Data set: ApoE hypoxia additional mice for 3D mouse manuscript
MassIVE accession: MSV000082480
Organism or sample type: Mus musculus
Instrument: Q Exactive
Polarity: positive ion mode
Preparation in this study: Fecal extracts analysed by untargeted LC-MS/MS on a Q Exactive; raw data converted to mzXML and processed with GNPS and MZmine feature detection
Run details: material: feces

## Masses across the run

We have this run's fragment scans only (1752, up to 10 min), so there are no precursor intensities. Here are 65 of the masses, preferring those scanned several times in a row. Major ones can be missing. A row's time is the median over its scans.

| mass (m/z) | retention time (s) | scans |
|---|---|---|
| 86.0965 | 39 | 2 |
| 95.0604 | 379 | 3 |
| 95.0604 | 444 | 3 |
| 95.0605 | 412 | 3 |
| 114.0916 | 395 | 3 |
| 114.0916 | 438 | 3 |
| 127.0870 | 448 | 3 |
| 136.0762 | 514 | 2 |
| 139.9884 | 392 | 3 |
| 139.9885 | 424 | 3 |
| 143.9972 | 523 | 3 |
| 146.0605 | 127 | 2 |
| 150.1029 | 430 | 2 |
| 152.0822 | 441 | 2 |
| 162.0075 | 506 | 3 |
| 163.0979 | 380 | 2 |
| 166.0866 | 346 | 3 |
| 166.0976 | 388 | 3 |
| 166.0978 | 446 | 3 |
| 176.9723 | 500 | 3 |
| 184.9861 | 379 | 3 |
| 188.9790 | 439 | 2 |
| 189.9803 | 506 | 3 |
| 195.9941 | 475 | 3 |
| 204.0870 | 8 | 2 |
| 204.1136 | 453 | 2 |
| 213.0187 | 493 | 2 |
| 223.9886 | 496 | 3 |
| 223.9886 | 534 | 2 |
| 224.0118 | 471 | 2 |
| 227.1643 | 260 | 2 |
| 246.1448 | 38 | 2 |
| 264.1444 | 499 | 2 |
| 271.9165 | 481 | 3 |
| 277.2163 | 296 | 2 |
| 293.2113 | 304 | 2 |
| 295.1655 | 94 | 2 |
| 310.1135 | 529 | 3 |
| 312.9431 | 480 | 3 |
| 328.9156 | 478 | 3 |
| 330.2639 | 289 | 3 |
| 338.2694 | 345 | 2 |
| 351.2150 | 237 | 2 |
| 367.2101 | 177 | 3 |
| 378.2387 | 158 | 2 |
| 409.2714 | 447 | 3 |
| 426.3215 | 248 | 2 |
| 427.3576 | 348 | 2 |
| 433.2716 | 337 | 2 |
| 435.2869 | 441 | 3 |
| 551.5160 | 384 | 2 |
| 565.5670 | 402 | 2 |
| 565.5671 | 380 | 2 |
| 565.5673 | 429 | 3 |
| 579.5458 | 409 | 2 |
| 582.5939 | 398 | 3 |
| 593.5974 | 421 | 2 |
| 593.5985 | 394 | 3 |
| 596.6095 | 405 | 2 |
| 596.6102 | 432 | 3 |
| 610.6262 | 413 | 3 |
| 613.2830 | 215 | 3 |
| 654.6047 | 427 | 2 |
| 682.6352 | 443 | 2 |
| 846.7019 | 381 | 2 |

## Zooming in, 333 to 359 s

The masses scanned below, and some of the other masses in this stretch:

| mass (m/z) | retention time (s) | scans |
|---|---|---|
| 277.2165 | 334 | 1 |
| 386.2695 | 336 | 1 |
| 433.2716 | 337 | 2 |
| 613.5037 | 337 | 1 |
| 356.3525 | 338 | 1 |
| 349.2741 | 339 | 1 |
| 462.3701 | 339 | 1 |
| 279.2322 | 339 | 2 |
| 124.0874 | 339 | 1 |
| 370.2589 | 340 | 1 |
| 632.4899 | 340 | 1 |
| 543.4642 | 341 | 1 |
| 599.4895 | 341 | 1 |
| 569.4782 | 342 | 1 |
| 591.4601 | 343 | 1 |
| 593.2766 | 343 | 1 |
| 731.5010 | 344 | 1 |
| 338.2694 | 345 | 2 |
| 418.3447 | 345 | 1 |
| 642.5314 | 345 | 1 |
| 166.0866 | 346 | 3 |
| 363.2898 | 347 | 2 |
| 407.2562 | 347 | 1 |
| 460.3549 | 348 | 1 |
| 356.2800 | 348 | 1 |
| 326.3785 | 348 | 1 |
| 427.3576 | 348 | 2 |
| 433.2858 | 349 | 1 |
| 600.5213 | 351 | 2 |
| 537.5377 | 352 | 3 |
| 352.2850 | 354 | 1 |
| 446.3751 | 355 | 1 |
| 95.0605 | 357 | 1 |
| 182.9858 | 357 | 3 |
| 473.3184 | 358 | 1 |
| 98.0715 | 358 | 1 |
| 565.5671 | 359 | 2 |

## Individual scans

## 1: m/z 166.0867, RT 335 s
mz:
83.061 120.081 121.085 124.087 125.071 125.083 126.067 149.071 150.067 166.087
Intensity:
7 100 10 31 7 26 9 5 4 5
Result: [M+H]+ of C9H11NO2, probably Phenylalanine, NC(Cc1ccccc1)C(=O)O. Likely class: Carboxylic acids and derivatives.
Ranked candidates for C9H11NO2 [M+H]+:
Phenylalanine, NC(Cc1ccccc1)C(=O)O, p=89%
not listed, p=11%
Peaks:
120.081 C8H10N+ phenylalanine immonium
166.087 C9H12NO2+ (precursor)

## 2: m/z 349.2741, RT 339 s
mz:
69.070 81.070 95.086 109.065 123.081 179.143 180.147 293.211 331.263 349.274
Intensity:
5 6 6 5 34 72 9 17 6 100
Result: Tentatively 12,15-Epoxy-13,14-dimethyleicosa-10,12,14-trienoic acid, CCCCCc1oc(C=CCCCCCCCCC(=O)O)c(C)c1C or a related isomer (C22H36O3, [M+H]+).
Peaks:
69.070 C5H9+
81.070 C6H9+
95.086 C7H11+
109.065 C7H9O+
123.081 C8H11O+
179.143 C12H19O+
293.211 C18H29O3+
331.263 C22H35O2+
349.274 C22H37O3+ (precursor)

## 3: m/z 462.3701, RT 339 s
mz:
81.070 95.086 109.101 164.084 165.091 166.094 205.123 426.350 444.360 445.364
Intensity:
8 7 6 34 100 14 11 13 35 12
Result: Mass differences fit H2O to 444.360, 2 H2O to 426.350. Ranked ion formulas (unconfirmed): C27H48N3O3+, score 0.69; C25H53NO4P+, score 0.29. If right, neutral C27H47N3O3, [M+H]+. Under C27H48N3O3+: fragment formulas: 444.360 C27H46N3O2+, 426.350 C27H44N3O+, 205.123 C13H17O2+, 165.091 C10H13O2+, 109.101 C8H13+, 95.086 C7H11+, 81.070 C6H9+.

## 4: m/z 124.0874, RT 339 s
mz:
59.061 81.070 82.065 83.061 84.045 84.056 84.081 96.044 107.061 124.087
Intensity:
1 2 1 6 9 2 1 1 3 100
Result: Ion formula C6H10N3+; adduct and structure open. Likely class: Diazines.
Peaks:
59.061 C2H7N2+
82.065 C5H8N+
83.061 C4H7N2+
84.056 C3H6N3+
84.081 C5H10N+
107.061 C6H7N2+
124.087 C6H10N3+ (precursor)

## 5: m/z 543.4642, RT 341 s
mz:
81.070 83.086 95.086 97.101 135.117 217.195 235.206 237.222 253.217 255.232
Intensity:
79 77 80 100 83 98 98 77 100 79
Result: By mass alone: 135.117 C10H15+, 97.101 C7H13+, 95.086 C7H11+, 83.086 C6H11+, 81.070 C6H9+. Ranked ion formulas (unconfirmed): C32H63O6+, score 0.47.

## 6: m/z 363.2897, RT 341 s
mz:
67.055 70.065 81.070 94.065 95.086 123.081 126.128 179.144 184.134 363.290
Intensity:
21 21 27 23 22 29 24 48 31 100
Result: By mass alone: 126.128 C8H16N+, 123.081 C8H11O+, 95.086 C7H11+, 94.065 C6H8N+, 81.070 C6H9+, 70.065 C4H8N+, 67.055 C5H7+.

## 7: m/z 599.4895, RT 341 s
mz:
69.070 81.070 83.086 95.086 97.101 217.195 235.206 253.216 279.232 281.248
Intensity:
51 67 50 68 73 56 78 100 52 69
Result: Best ion formula, uncertain: C35H67O7+.
Peaks:
69.070 C5H9+
81.070 C6H9+
83.086 C6H11+
95.086 C7H11+
97.101 C7H13+
217.195 C16H25+
235.206 C16H27O+
253.216 C16H29O2+
279.232 C18H31O2+
281.248 C18H33O2+

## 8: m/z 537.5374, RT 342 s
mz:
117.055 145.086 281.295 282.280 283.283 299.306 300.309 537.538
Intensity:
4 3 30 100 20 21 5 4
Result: Tentatively N-[2-(hexadecanoylamino)ethyl]hexadecanamide, CCCCCCCCCCCCCCCC(=O)NCCNC(=O)CCCCCCCCCCCCCCC or a related isomer (C34H68N2O2, [M+H]+). Likely class: Fatty Acyls.
Peaks:
281.295 C18H37N2+
282.280 C18H36NO+
299.306 C18H39N2O+
537.538 C34H69N2O2+ (precursor)

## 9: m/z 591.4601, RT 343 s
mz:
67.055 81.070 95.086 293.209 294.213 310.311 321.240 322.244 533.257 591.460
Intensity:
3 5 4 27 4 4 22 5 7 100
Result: C34H64NaO6+; most likely C34H64O6 as [M+Na]+. No structure assigned. This ion alone may not settle the call.
Peaks:
67.055 C5H7+
81.070 C6H9+
95.086 C7H11+
293.209 C16H30NaO3+
321.240 C18H34NaO3+
591.460 C34H64NaO6+ (precursor)

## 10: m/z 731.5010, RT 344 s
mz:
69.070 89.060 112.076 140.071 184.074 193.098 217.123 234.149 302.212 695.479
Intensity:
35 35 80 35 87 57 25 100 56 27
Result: Mass differences fit 2 H2O to 695.479. By mass alone: 140.071 C7H10NO2+, 112.076 C6H10NO+, 89.060 C4H9O2+, 69.070 C5H9+.

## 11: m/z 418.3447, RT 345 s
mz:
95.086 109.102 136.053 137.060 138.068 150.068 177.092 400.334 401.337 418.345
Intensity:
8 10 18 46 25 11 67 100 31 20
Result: Mass differences fit H2O to 400.334. By mass alone: 137.060 C8H9O2+, 109.102 C8H13+, 95.086 C7H11+. Ranked ion formulas (unconfirmed): C23H49NO3P+, score 0.15; C25H44N3O2+, score 0.09.

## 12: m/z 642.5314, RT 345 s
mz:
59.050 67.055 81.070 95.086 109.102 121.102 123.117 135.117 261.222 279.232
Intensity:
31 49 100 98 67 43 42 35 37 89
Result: Best ion formula, uncertain: C37H72NO7+.
Peaks:
59.050 C3H7O+
67.055 C5H7+
81.070 C6H9+
95.086 C7H11+
109.102 C8H13+
121.102 C9H13+
123.117 C9H15+
135.117 C10H15+
261.222 C18H29O+
279.232 C18H31O2+

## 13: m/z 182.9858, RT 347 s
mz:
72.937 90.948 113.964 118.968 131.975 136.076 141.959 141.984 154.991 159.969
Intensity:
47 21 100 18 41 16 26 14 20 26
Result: Reads as inorganic or metal-containing ion.

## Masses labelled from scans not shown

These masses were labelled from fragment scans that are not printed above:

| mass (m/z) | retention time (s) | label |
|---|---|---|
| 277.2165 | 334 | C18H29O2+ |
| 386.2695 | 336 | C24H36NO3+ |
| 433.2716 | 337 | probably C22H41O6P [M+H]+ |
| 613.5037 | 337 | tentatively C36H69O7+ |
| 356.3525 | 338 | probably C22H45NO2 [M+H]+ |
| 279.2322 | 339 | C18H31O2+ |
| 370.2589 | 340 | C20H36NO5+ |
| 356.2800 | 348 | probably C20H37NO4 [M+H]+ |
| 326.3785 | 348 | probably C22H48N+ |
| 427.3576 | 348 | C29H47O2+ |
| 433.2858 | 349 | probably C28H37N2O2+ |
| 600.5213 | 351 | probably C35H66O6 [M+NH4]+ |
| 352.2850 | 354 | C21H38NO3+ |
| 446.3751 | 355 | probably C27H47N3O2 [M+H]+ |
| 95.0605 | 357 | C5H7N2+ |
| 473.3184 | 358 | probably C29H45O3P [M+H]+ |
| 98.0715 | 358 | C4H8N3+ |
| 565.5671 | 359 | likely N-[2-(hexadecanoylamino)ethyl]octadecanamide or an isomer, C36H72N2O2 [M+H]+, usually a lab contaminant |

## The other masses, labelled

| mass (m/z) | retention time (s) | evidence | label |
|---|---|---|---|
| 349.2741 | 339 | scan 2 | tentatively 12,15-Epoxy-13,14-dimethyleicosa-10,12,14-trienoic acid or an isomer, C22H36O3 [M+H]+ |
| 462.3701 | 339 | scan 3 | no label |
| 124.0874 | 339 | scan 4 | C6H10N3+ |
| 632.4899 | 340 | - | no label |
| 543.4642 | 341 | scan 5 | no label |
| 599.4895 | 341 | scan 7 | tentatively C35H67O7+ |
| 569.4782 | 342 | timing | probably [M+H]+ of the molecule that gives 591.4601 (C34H64O6) |
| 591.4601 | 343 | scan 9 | probably C34H64O6 [M+Na]+ |
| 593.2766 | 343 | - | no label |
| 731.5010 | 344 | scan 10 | no label |
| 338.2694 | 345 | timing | probably [M+H-H2O]+ of the molecule that gives 356.2800 (C20H37NO4) |
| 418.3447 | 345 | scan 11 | no label |
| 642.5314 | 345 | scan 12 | tentatively C37H72NO7+ |
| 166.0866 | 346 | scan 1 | likely Phenylalanine, C9H11NO2 [M+H]+ |
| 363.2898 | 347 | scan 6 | no label |
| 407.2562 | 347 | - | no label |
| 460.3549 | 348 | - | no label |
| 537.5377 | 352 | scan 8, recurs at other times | tentatively N-[2-(hexadecanoylamino)ethyl]hexadecanamide or an isomer, C34H68N2O2 [M+H]+, usually a lab contaminant (perhaps background, or a peak's tail) |
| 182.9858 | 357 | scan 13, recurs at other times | probably an inorganic or metal-containing ion (perhaps background, or a peak's tail) |

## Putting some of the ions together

- At 343 s, 2 masses probably come from one molecule, C34H64O6: 591.4601 [M+Na]+ and 569.4782 [M+H]+.
- At 348 s, 2 masses probably come from one molecule, C20H37NO4: 356.2800 [M+H]+ and 338.2694 [M+H-H2O]+.